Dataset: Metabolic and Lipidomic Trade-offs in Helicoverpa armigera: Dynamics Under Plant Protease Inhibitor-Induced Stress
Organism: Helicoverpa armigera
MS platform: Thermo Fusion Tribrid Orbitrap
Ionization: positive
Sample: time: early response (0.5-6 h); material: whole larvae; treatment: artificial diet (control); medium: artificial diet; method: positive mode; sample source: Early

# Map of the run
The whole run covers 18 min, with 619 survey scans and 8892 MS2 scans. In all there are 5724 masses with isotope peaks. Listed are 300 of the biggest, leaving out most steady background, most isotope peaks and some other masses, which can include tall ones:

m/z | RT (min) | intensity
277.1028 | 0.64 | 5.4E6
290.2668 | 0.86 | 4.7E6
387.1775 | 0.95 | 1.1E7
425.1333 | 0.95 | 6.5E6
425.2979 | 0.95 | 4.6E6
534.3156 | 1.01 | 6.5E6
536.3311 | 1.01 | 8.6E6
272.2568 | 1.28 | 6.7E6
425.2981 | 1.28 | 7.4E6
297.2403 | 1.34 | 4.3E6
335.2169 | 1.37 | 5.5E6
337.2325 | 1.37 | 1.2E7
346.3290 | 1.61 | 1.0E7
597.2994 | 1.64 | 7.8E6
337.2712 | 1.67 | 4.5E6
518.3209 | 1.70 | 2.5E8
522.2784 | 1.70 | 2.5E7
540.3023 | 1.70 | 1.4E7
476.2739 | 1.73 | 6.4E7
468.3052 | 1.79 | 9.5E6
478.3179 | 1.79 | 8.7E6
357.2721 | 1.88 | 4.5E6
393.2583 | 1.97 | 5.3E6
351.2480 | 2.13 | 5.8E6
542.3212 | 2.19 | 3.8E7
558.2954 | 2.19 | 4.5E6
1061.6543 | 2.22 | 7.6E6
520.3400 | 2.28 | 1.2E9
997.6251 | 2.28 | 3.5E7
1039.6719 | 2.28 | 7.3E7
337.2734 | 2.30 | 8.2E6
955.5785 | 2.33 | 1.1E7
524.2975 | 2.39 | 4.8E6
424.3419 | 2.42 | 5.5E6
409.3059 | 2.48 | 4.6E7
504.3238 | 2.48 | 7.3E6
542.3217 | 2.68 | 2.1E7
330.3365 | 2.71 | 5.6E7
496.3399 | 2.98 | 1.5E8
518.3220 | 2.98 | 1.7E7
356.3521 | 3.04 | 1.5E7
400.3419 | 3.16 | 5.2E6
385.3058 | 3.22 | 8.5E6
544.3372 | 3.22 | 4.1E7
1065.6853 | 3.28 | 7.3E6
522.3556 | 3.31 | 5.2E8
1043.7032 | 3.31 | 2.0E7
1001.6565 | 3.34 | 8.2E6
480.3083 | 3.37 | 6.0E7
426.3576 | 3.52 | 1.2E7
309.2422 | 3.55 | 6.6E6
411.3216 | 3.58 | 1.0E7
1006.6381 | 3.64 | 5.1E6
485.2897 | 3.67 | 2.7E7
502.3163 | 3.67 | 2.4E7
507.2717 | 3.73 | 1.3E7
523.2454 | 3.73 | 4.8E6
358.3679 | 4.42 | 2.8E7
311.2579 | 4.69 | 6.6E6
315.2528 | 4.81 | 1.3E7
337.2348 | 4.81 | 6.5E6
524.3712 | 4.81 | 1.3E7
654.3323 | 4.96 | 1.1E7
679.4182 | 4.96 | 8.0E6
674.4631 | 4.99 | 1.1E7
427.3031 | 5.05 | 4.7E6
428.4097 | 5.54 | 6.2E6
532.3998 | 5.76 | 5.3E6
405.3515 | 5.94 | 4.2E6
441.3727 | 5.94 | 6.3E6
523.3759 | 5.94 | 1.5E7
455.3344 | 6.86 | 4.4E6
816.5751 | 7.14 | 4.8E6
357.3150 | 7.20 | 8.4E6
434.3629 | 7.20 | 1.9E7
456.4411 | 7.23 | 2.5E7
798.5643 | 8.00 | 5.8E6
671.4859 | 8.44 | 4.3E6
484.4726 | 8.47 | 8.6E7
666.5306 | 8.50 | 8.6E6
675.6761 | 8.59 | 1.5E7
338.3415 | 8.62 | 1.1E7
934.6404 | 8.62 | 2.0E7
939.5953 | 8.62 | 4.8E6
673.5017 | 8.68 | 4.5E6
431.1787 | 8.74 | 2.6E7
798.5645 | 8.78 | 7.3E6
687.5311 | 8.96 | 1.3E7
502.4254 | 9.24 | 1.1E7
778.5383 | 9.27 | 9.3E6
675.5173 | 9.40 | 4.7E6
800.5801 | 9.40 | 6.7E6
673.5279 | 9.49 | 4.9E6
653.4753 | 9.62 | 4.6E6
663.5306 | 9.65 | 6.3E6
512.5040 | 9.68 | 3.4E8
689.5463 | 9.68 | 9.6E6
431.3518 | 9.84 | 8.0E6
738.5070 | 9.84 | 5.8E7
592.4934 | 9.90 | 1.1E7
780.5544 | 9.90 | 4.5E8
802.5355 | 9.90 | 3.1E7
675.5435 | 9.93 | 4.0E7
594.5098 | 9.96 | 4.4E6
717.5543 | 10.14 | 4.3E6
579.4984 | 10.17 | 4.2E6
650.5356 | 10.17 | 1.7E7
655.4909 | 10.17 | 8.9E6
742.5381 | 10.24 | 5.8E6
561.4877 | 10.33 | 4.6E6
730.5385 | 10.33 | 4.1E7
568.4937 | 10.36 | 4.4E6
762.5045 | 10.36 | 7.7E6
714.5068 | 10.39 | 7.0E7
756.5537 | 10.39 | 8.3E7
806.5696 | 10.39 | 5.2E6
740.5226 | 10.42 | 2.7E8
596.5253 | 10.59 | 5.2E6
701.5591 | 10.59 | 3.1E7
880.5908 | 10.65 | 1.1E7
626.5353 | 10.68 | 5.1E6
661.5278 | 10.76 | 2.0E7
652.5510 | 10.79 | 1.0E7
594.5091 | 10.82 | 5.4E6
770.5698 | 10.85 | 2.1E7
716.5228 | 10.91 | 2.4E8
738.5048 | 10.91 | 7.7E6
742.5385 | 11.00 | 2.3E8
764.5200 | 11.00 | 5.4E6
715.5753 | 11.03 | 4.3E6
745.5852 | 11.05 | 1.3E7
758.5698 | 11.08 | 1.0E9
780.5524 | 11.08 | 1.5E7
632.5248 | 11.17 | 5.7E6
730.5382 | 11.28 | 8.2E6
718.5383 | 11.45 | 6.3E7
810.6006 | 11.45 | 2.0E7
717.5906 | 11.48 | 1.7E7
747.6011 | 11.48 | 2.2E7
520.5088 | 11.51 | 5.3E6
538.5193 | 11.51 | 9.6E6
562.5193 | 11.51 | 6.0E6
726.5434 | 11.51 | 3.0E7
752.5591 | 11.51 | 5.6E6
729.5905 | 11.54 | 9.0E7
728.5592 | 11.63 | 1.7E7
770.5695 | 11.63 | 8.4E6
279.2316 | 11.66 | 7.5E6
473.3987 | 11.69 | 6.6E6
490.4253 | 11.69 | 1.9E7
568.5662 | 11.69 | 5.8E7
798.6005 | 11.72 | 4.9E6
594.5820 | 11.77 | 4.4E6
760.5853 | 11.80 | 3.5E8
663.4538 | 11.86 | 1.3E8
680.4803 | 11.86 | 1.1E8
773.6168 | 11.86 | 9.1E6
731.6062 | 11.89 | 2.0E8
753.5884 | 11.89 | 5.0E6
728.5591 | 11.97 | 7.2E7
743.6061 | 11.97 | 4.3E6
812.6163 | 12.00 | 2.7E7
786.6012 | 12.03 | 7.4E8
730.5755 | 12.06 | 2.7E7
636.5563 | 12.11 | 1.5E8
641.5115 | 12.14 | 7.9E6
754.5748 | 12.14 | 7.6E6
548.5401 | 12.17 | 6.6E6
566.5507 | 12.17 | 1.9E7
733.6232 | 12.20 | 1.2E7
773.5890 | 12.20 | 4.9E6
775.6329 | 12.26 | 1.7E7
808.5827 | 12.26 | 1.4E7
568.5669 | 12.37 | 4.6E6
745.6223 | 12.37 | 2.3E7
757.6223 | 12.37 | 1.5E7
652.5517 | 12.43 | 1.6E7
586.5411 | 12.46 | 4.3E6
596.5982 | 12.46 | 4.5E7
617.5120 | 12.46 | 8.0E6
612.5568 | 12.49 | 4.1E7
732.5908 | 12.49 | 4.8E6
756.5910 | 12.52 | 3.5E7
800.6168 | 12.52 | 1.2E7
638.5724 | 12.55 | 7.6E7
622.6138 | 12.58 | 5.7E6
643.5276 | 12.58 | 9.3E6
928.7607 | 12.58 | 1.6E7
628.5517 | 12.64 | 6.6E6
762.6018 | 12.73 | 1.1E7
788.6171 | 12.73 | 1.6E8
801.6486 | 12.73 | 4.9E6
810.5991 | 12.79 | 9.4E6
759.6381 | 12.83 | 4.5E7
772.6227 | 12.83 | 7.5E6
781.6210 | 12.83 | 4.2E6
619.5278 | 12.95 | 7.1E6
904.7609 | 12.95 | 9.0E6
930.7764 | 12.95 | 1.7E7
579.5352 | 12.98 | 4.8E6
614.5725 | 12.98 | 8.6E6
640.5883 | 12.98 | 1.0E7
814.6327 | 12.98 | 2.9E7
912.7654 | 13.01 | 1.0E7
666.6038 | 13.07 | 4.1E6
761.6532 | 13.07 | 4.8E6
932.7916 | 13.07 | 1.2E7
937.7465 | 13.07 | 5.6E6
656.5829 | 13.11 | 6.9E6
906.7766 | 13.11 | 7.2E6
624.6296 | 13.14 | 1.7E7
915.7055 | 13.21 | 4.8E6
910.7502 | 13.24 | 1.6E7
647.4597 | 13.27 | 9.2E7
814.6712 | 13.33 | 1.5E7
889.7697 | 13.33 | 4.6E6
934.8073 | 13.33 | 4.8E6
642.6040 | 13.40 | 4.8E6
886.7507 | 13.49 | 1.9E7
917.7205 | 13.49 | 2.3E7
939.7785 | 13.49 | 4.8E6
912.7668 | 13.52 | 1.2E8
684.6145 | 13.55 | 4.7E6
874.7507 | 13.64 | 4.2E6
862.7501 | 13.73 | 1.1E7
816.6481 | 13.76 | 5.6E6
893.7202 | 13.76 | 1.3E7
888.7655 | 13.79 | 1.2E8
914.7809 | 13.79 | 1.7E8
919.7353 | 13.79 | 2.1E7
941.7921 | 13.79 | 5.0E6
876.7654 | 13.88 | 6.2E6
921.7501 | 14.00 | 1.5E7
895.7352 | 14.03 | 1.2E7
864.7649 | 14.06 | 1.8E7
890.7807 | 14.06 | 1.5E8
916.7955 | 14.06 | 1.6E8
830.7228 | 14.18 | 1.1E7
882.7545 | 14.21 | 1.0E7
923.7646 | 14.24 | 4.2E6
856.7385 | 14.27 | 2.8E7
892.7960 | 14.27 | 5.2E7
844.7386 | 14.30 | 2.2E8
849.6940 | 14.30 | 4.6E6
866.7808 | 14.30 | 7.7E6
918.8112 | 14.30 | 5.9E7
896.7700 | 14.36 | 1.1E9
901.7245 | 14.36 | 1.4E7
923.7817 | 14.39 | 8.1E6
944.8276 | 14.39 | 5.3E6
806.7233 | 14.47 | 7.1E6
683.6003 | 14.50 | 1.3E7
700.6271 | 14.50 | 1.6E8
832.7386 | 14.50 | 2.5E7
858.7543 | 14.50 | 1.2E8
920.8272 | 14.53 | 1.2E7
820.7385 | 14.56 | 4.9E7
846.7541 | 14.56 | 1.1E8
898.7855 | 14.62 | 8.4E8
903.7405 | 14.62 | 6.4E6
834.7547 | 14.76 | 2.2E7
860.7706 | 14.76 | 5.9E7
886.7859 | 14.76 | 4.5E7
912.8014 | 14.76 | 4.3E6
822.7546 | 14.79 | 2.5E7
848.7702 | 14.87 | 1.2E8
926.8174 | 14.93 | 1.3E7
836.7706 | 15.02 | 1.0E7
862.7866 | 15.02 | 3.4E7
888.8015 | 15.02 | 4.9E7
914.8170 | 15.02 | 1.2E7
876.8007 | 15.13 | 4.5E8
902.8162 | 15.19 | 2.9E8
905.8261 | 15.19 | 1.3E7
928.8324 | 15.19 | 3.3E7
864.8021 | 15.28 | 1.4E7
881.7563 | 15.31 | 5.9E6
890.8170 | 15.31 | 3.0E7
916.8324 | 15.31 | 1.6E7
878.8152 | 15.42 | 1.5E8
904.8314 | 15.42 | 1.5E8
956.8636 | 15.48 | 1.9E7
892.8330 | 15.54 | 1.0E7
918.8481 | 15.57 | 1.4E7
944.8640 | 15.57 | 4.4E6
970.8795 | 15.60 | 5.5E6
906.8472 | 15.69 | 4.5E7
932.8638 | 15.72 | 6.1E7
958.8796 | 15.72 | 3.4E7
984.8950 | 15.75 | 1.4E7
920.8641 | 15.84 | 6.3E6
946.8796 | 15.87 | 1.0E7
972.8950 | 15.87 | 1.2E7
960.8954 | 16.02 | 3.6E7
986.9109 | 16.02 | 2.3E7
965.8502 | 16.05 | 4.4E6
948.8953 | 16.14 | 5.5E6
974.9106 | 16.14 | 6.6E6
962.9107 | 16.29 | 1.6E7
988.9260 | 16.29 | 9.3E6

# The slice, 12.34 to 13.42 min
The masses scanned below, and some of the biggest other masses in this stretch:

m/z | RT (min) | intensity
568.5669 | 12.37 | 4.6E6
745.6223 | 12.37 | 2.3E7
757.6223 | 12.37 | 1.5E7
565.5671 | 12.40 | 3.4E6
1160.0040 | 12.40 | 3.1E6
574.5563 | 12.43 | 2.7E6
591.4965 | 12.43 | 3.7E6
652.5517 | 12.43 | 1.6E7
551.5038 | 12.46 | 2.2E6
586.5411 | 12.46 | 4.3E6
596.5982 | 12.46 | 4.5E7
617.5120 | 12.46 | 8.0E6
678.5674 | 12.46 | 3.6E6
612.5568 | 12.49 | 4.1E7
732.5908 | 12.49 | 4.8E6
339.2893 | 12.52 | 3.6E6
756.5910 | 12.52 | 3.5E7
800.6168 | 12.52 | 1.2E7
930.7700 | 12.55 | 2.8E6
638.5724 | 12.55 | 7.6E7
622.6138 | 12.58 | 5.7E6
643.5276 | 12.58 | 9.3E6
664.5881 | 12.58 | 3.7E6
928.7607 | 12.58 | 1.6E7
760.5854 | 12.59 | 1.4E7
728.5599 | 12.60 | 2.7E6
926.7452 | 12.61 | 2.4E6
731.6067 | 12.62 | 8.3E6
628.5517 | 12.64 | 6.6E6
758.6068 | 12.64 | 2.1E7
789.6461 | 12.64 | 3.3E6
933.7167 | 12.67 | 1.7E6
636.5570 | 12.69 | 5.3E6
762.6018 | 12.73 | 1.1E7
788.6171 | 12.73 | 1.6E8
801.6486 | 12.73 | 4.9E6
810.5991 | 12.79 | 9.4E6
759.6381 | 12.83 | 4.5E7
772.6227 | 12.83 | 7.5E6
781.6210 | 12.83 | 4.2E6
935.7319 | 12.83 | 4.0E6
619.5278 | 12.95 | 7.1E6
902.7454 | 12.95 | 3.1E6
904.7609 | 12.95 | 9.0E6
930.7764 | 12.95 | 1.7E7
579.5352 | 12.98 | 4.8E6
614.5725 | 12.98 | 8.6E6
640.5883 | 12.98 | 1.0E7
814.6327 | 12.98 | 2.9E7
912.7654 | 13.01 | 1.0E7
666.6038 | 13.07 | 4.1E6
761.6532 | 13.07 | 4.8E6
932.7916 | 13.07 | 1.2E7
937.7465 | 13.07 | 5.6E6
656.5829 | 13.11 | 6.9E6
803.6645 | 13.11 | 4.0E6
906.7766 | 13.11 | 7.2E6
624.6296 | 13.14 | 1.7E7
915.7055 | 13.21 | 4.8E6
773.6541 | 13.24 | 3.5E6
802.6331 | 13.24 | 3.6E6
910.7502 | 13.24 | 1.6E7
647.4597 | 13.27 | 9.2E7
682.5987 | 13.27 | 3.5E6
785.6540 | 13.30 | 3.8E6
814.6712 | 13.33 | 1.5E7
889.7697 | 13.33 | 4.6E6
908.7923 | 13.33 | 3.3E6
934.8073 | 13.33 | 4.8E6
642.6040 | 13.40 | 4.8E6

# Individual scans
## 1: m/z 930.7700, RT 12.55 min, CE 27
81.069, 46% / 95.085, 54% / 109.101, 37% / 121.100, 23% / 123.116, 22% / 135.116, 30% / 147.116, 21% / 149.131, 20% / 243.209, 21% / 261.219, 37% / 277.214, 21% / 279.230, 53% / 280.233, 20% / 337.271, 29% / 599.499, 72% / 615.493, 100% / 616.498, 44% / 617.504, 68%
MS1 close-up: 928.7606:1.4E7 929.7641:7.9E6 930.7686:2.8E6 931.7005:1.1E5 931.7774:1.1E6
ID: Ion formula probably C57H104NO8+.
Assigned peaks: 615.493 C39H67O5+ | 599.499 C39H67O4+ | 337.271 C21H37O3+ | 279.230 C18H31O2+ | 277.214 C18H29O2+ | 261.219 C18H29O+ | 243.209 C18H27+ | 149.131 C11H17+ | 147.116 C11H15+ | 135.116 C10H15+ | 123.116 C9H15+ | 121.100 C9H13+ | 109.101 C8H13+ | 95.085 C7H11+ | 81.069 C6H9+

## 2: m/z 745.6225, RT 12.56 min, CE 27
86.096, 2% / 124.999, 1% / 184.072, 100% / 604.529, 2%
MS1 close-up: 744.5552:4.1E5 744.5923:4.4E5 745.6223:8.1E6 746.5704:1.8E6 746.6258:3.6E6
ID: Likely formula C42H85N2O6P ([M+H]+, ion C42H86N2O6P+). Estimated probability 1.00.
Assigned peaks: 184.072 C5H15NO4P+

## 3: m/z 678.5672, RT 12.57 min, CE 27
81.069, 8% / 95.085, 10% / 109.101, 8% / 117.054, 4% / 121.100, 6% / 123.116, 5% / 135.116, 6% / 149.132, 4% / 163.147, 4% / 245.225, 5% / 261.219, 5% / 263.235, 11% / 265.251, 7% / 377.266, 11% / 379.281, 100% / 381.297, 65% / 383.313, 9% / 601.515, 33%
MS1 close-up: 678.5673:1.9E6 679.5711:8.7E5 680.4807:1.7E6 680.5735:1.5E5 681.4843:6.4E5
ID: Ion formula probably C41H76NO6+.
Assigned peaks: 601.515 C39H69O4+ | 383.313 C23H43O4+ | 381.297 C23H41O4+ | 379.281 C23H39O4+ | 377.266 C23H37O4+ | 265.251 C18H33O+ | 263.235 C18H31O+ | 261.219 C18H29O+ | 245.225 C18H29+ | 135.116 C10H15+ | 123.116 C9H15+ | 121.100 C9H13+ | 109.101 C8H13+ | 95.085 C7H11+ | 81.069 C6H9+

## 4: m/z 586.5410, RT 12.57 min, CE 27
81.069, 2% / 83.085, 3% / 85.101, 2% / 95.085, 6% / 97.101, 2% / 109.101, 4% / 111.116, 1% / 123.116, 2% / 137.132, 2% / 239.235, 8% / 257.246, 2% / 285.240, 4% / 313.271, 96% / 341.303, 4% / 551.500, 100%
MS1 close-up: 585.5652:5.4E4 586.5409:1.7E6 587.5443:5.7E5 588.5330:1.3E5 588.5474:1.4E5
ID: Level 3: DG 16:0_16:0 | C35H68O5 | [M+NH4]+.
Assigned peaks: 551.500 C35H67O4+ | 341.303 C21H41O3+ | 313.271 C19H37O3+ | 285.240 C17H33O3+ | 239.235 C16H31O+ | 95.085 C7H11+

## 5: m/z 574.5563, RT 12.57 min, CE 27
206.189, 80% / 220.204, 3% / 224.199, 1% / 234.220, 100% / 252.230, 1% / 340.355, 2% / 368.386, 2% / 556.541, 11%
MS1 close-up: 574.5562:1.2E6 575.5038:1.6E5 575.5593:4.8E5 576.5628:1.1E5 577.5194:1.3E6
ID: Composition C38H72NO2+; not identified further. Estimated probability 0.99.
Assigned peaks: 556.541 C38H70NO+ | 234.220 C16H28N+ | 206.189 C14H24N+

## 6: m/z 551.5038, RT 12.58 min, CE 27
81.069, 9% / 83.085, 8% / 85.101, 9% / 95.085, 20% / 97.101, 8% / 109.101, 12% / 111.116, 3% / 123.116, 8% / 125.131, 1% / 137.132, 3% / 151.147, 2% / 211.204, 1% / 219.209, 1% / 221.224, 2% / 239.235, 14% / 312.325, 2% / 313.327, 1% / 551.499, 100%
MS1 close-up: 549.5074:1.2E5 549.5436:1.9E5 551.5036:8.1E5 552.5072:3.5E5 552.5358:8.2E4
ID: Comes out with scan 4, and together they fit one molecule, C35H68O5, as [M+NH4]+ there and [M+H-H2O]+ here. The ion is then C35H67O4+.
Assigned peaks: 551.499 C35H67O4+ (precursor) | 239.235 C16H31O+ | 221.224 C16H29+ | 219.209 C16H27+ | 211.204 C14H27O+ | 151.147 C11H19+ | 137.132 C10H17+ | 125.131 C9H17+ | 123.116 C9H15+ | 111.116 C8H15+ | 109.101 C8H13+ | 97.101 C7H13+ | 95.085 C7H11+ | 85.101 C6H13+ | 83.085 C6H11+ | 81.069 C6H9+

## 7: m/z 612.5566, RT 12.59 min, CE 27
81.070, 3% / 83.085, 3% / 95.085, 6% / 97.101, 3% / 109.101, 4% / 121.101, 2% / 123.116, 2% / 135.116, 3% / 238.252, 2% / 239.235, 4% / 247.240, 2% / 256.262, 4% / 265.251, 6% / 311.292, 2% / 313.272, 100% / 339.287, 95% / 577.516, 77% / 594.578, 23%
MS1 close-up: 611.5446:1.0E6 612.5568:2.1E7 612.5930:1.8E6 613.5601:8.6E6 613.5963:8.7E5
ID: [M+NH4]+ of DG 16:0_18:1, C37H70O5 (rule-based lipid annotation).
Assigned peaks: 577.516 C37H69O4+ | 339.287 C21H39O3+ | 313.272 C19H37O3+ | 265.251 C18H33O+ | 239.235 C16H31O+ | 109.101 C8H13+ | 95.085 C7H11+

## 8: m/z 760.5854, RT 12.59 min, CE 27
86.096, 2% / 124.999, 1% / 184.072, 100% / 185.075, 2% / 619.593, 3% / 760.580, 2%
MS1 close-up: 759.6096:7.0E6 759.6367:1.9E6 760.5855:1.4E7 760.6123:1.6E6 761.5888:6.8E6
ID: [M+H]+ of PC 34:1, C42H82NO8P (rule-based lipid annotation).
Assigned peaks: 760.580 C42H83NO8P+ (precursor) | 184.072 C5H15NO4P+

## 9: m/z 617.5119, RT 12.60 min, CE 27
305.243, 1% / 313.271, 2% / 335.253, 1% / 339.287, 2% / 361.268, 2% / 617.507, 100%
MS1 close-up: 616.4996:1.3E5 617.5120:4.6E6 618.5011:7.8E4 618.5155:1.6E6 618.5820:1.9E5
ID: Elutes with scan 7, and together they fit one molecule, C37H70O5, as [M+NH4]+ there and [M+Na]+ here. So this ion is probably C37H70NaO5+.
Assigned peaks: 617.507 C37H70NaO5+ (precursor) | 361.268 C21H38NaO3+ | 339.287 C21H39O3+ | 335.253 C19H36NaO3+ | 313.271 C19H37O3+ | 305.243 C18H34NaO2+

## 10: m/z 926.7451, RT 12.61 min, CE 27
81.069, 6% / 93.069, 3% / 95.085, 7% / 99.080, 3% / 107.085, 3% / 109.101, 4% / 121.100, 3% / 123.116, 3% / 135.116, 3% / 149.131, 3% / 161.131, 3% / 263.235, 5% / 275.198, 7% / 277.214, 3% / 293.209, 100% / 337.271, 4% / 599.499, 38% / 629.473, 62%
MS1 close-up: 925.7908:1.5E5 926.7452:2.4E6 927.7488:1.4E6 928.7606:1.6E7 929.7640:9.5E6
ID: Ion formula probably C57H100NO8+.
Assigned peaks: 629.473 C39H65O6+ | 599.499 C39H67O4+ | 293.209 C18H29O3+ | 275.198 C18H27O2+ | 263.235 C18H31O+ | 109.101 C8H13+ | 95.085 C7H11+ | 81.069 C6H9+

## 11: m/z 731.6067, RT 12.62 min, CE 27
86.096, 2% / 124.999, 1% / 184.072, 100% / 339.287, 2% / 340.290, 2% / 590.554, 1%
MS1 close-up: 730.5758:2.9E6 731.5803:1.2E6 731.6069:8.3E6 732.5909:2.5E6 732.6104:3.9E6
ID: sphingomyelin; SM 36:1;O2; C41H83N2O6P; [M+H]+. Sum composition; the individual chains are not resolved.
Assigned peaks: 184.072 C5H15NO4P+

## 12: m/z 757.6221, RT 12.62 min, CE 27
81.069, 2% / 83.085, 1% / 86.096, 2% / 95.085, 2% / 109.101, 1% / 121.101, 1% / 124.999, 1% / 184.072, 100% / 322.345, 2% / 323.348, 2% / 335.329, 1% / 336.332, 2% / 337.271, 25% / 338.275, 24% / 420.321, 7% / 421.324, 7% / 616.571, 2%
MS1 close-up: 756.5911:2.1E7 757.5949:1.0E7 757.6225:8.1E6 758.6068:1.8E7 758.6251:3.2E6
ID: Likely formula C43H85N2O6P ([M+H]+, ion C43H86N2O6P+). Estimated probability 0.98.
Assigned peaks: 420.321 C22H47NO4P+ | 337.271 C21H37O3+ | 184.072 C5H15NO4P+

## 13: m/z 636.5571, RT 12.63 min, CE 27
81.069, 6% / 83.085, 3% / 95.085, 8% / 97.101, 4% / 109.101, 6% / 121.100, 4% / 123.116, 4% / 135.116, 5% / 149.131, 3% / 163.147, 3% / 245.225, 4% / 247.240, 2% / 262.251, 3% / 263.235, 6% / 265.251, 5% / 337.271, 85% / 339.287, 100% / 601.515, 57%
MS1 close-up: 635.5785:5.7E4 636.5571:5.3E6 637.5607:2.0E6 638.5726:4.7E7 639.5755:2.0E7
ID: Fragments are those of a diacylglycerol. Mass fits DG 18:1_18:2, C39H70O5, as [M+NH4]+.
Assigned peaks: 601.515 C39H69O4+ | 339.287 C21H39O3+ | 337.271 C21H37O3+ | 265.251 C18H33O+ | 263.235 C18H31O+ | 245.225 C18H29+ | 135.116 C10H15+ | 121.100 C9H13+ | 109.101 C8H13+ | 97.101 C7H13+ | 95.085 C7H11+ | 81.069 C6H9+

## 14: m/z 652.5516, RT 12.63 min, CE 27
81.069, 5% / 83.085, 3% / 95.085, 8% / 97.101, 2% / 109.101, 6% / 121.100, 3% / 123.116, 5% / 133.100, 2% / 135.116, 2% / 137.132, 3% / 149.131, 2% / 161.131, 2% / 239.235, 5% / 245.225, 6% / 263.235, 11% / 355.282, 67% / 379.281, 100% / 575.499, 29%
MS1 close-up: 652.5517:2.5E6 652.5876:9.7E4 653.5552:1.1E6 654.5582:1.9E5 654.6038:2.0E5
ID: Ion formula probably C39H74NO6+.
Assigned peaks: 575.499 C37H67O4+ | 379.281 C23H39O4+ | 355.282 C21H39O4+ | 263.235 C18H31O+ | 245.225 C18H29+ | 239.235 C16H31O+ | 123.116 C9H15+ | 109.101 C8H13+ | 95.085 C7H11+ | 81.069 C6H9+

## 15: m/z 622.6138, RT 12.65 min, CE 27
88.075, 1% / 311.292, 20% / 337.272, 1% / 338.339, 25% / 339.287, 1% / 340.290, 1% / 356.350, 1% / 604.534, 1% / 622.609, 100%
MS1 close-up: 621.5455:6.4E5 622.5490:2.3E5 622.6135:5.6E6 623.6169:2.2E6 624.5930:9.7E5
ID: Composition C40H80NO3+; not identified further. Estimated probability 1.00. Likely class: Fatty Acyls.
Assigned peaks: 622.609 C40H80NO3+ (precursor) | 338.339 C22H44NO+ | 311.292 C20H39O2+

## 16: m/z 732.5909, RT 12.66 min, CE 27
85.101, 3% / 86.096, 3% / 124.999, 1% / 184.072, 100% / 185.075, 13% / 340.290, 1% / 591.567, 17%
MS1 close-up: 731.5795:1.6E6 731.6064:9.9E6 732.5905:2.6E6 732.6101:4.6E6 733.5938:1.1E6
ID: Composition C41H83NO7P+; not identified further. Estimated probability 0.99.
Assigned peaks: 591.567 C39H75O3+ | 184.072 C5H15NO4P+

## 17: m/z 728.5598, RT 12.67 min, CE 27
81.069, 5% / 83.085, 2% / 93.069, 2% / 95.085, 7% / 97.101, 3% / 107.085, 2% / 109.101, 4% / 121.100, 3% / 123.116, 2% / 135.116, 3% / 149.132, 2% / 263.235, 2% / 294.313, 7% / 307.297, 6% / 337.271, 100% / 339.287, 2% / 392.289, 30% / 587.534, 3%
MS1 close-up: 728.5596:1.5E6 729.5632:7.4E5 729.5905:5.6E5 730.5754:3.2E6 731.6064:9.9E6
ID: Composition C41H79NO7P+; not identified further. Estimated probability 1.00. Likely class: Glycerophospholipids.
Assigned peaks: 392.289 C20H43NO4P+ | 337.271 C21H37O3+ | 307.297 C21H39O+ | 294.313 C20H40N+ | 95.085 C7H11+ | 81.069 C6H9+

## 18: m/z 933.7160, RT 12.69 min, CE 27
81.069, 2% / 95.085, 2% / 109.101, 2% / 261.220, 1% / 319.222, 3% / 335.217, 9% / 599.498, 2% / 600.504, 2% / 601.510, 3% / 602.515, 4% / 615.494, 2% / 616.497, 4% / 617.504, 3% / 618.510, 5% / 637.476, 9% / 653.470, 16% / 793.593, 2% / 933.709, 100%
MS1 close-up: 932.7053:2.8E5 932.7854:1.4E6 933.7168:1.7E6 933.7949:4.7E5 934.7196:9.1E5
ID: Ion formula probably C57H98NaO8+.
Assigned peaks: 933.709 C57H98NaO8+ (precursor) | 653.470 C39H66NaO6+ | 335.217 C18H32NaO4+ | 319.222 C18H32NaO3+ | 261.220 C18H29O+ | 109.101 C8H13+ | 95.085 C7H11+ | 81.069 C6H9+

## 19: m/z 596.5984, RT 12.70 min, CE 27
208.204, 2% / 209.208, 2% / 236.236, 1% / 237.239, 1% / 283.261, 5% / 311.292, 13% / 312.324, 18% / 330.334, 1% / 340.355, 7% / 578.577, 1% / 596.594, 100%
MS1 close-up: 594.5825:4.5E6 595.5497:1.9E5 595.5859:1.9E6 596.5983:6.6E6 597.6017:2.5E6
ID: Composition C38H78NO3+; not identified further. Estimated probability 1.00.
Assigned peaks: 596.594 C38H78NO3+ (precursor) | 340.355 C22H46NO+ | 312.324 C20H42NO+ | 311.292 C20H39O2+ | 283.261 C18H35O2+ | 236.236 C16H30N+ | 208.204 C14H26N+

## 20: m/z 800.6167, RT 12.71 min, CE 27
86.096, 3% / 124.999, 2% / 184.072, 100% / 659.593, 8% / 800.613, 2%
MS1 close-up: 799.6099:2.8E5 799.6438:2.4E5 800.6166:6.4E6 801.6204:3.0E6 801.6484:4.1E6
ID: Composition C45H87NO8P+; not identified further. Estimated probability 0.98.
Assigned peaks: 800.613 C45H87NO8P+ (precursor) | 659.593 C43H79O4+ | 184.072 C5H15NO4P+

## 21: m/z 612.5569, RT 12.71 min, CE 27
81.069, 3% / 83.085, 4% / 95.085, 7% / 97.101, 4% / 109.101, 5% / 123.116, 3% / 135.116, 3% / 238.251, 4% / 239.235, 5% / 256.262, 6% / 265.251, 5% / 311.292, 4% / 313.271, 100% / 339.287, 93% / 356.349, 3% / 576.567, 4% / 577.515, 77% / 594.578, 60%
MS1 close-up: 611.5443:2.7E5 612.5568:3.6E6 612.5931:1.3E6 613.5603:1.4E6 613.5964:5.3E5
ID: DG 16:0_18:1, C37H70O5, [M+NH4]+; diacylglycerol by its class-specific fragments.
Assigned peaks: 577.515 C37H69O4+ | 339.287 C21H39O3+ | 313.271 C19H37O3+ | 265.251 C18H33O+ | 256.262 C16H34NO+ | 239.235 C16H31O+ | 238.251 C16H32N+ | 109.101 C8H13+ | 95.085 C7H11+

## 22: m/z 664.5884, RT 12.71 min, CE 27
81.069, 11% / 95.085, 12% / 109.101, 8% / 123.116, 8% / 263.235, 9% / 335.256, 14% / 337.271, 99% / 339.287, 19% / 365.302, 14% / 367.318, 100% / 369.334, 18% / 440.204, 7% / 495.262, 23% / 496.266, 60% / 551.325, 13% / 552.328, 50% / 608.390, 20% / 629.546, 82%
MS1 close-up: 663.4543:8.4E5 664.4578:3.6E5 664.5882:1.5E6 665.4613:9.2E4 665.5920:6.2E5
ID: Lipid: DG 18:2_20:1 (C41H74O5, [M+NH4]+). Double-bond positions are not determined.
Assigned peaks: 629.546 C41H73O4+ | 369.334 C23H45O3+ | 367.318 C23H43O3+ | 365.302 C23H41O3+ | 339.287 C21H39O3+ | 337.271 C21H37O3+ | 335.256 C21H35O3+ | 263.235 C18H31O+ | 123.116 C9H15+ | 109.101 C8H13+ | 95.085 C7H11+ | 81.069 C6H9+

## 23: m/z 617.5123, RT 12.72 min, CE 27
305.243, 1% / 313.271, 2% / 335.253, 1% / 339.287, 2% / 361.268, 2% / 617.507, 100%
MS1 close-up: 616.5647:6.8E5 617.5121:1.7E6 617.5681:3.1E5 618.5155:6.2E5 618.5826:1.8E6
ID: Elutes with scan 7, and the two masses fit one molecule, C37H70O5, as [M+NH4]+ there and [M+Na]+ here. That would make the ion C37H70NaO5+.
Assigned peaks: 617.507 C37H70NaO5+ (precursor) | 361.268 C21H38NaO3+ | 339.287 C21H39O3+ | 335.253 C19H36NaO3+ | 313.271 C19H37O3+ | 305.243 C18H34NaO2+

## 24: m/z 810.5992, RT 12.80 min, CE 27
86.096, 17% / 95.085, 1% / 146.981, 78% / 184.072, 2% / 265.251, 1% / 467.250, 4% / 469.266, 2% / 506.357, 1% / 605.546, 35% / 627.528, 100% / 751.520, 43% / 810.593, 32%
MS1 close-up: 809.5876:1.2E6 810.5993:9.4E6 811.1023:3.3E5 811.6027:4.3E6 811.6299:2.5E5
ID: [M+Na]+ of PC 36:1, C44H86NO8P. This ion alone may not settle the call. Estimated probability 0.92.
Assigned peaks: 810.593 C44H86NNaO8P+ (precursor) | 751.520 C41H77NaO8P+ | 627.528 C39H72NaO4+ | 467.250 C23H41NaO6P+ | 146.981 C2H5NaO4P+ | 86.096 C5H12N+

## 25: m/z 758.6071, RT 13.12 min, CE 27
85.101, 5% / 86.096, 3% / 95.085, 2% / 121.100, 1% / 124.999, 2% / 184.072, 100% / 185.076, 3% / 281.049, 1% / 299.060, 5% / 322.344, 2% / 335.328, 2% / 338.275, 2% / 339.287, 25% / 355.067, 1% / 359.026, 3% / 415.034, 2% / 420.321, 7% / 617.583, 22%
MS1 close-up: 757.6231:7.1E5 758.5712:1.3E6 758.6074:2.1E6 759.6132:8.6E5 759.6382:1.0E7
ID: Composition C43H85NO7P+; not identified further. Estimated probability 0.99.
Assigned peaks: 617.583 C41H77O3+ | 420.321 C22H47NO4P+ | 339.287 C21H39O3+ | 184.072 C5H15NO4P+ | 85.101 C6H13+

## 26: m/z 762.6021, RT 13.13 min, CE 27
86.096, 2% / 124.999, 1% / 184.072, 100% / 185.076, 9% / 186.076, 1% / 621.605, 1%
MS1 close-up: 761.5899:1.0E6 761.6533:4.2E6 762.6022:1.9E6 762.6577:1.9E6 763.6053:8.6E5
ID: Likely formula C42H84NO8P ([M+H]+, ion C42H85NO8P+). Estimated probability 1.00.
Assigned peaks: 184.072 C5H15NO4P+

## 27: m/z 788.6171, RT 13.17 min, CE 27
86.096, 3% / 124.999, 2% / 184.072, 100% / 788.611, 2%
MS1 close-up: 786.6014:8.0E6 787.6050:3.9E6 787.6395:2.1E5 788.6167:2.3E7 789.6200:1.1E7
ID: This mass peaks at the same time as that of scan 24, and together they fit one molecule, C44H86NO8P, as [M+Na]+ there and [M+H]+ here. That would make the ion C44H87NO8P+.
Assigned peaks: 788.611 C44H87NO8P+ (precursor) | 184.072 C5H15NO4P+

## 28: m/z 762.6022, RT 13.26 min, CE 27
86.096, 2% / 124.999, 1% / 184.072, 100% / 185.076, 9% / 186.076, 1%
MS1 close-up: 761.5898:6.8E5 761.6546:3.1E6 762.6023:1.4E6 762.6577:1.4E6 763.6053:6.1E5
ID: Likely formula C42H84NO8P ([M+H]+, ion C42H85NO8P+). Estimated probability 1.00.
Assigned peaks: 184.072 C5H15NO4P+

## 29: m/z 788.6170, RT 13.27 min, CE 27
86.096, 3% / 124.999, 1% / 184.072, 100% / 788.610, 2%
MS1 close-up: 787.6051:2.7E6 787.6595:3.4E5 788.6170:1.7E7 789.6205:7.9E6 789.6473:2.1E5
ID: This mass peaks at the same time as that of scan 24, and together they fit one molecule, C44H86NO8P, as [M+Na]+ there and [M+H]+ here. The ion is then C44H87NO8P+.
Assigned peaks: 788.610 C44H87NO8P+ (precursor) | 184.072 C5H15NO4P+

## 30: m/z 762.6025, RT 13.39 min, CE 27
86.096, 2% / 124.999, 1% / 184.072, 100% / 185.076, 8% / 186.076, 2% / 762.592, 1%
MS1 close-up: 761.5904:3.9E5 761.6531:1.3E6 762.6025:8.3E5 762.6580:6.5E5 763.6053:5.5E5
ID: Level 3: PC 34:0 | C42H84NO8P | [M+H]+.
Assigned peaks: 762.592 C42H85NO8P+ (precursor) | 184.072 C5H15NO4P+

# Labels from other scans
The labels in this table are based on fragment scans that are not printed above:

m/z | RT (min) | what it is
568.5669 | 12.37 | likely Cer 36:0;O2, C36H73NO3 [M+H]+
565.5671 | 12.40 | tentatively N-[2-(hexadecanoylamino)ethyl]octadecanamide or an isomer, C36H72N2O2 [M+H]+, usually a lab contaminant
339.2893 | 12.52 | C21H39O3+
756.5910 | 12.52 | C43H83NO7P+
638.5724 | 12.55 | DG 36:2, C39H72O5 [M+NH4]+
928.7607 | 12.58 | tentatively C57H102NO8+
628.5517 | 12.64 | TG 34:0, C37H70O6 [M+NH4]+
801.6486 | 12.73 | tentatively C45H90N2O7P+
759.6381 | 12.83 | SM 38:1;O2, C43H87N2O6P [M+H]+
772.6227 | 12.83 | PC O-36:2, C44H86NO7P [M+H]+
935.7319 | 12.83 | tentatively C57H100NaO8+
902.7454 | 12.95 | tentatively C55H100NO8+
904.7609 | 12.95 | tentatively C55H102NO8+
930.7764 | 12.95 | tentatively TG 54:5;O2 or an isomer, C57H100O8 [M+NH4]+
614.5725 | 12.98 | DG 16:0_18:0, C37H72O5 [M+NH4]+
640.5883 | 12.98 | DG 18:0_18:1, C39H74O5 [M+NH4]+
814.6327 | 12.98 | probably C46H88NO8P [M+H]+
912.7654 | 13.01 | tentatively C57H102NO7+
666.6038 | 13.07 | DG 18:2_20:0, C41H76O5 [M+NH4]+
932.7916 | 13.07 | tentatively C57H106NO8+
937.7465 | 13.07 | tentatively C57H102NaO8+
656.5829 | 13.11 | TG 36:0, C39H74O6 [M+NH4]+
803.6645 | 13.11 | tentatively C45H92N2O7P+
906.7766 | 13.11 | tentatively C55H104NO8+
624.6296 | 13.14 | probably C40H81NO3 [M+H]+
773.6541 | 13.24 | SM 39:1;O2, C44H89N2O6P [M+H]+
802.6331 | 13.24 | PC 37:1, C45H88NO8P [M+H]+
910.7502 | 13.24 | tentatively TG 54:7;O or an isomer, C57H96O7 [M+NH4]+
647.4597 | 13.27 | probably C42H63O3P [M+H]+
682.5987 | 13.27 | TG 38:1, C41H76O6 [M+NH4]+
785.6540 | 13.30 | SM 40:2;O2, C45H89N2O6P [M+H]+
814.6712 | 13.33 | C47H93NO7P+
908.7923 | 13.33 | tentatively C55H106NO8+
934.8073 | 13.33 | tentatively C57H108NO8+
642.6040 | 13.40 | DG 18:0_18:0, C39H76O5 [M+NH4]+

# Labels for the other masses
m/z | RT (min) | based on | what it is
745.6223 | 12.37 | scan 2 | probably C42H85N2O6P [M+H]+
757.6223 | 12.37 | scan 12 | probably C43H85N2O6P [M+H]+
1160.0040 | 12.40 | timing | probably [2M+Na]+ of the molecule that gives 586.5411 (DG 16:0_16:0)
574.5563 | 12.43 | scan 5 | C38H72NO2+
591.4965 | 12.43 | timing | probably [M+Na]+ of the molecule that gives 586.5411 (DG 16:0_16:0)
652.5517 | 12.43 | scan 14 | tentatively C39H74NO6+
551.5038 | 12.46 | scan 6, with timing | probably [M+H-H2O]+ of the molecule that gives 586.5411 (DG 16:0_16:0)
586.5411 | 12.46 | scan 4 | DG 16:0_16:0, C35H68O5 [M+NH4]+
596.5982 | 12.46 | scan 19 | C38H78NO3+
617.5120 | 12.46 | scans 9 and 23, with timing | probably [M+Na]+ of the molecule that gives 612.5568 (DG 16:0_18:1)
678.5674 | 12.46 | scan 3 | tentatively C41H76NO6+
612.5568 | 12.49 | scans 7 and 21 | DG 16:0_18:1, C37H70O5 [M+NH4]+
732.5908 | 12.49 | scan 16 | C41H83NO7P+
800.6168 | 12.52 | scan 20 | C45H87NO8P+
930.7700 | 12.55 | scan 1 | tentatively C57H104NO8+
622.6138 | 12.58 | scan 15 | C40H80NO3+
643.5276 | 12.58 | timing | probably [M+Na]+ of the molecule that gives 638.5724 (DG 36:2)
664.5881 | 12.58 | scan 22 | DG 18:2_20:1, C41H74O5 [M+NH4]+
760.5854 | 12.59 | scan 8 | PC 34:1, C42H82NO8P [M+H]+
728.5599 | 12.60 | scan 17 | C41H79NO7P+
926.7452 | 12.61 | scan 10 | tentatively C57H100NO8+
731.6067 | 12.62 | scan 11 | SM 36:1;O2, C41H83N2O6P [M+H]+
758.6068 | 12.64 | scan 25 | C43H85NO7P+
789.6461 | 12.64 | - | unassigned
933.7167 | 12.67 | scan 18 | tentatively C57H98NaO8+
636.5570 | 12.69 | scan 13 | DG 18:1_18:2, C39H70O5 [M+NH4]+
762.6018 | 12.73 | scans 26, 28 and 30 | PC 34:0, C42H84NO8P [M+H]+
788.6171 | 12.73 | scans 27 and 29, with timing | probably [M+H]+ of the molecule that gives 810.5991 (likely PC 36:1)
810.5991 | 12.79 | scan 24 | likely PC 36:1, C44H86NO8P [M+Na]+
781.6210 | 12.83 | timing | probably [M+Na]+ of the molecule that gives 759.6381 (SM 38:1;O2)
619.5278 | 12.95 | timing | probably [M+Na]+ of the molecule that gives 614.5725 (DG 16:0_18:0)
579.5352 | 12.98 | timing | probably [M+H-H2O]+ of the molecule that gives 614.5725 (DG 16:0_18:0)
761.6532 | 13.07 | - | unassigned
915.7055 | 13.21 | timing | probably [M+Na]+ of the molecule that gives 910.7502 (tentatively TG 54:7;O or an isomer)
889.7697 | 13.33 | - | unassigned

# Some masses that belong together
- At 12.46 min, 4 masses probably come from one molecule, DG 16:0_16:0 (C35H68O5): 586.5411 [M+NH4]+, 591.4965 [M+Na]+, 551.5038 [M+H-H2O]+ and 1160.0040 [2M+Na]+.
- At 12.49 min, 2 masses probably come from one molecule, DG 16:0_18:1 (C37H70O5): 612.5568 [M+NH4]+ and 617.5120 [M+Na]+.
- At 12.55 min, 2 masses probably come from one molecule, DG 36:2 (C39H72O5): 638.5724 [M+NH4]+ and 643.5276 [M+Na]+.
- At 12.79 min, 2 masses probably come from one molecule, likely PC 36:1 (C44H86NO8P): 810.5991 [M+Na]+ and 788.6171 [M+H]+.
- At 12.83 min, 2 masses probably come from one molecule, SM 38:1;O2 (C43H87N2O6P): 759.6381 [M+H]+ and 781.6210 [M+Na]+.
- At 12.98 min, 3 masses probably come from one molecule, DG 16:0_18:0 (C37H72O5): 614.5725 [M+NH4]+, 619.5278 [M+Na]+ and 579.5352 [M+H-H2O]+.
- At 13.24 min, 2 masses probably come from one molecule, tentatively TG 54:7;O or an isomer (C57H96O7): 910.7502 [M+NH4]+ and 915.7055 [M+Na]+.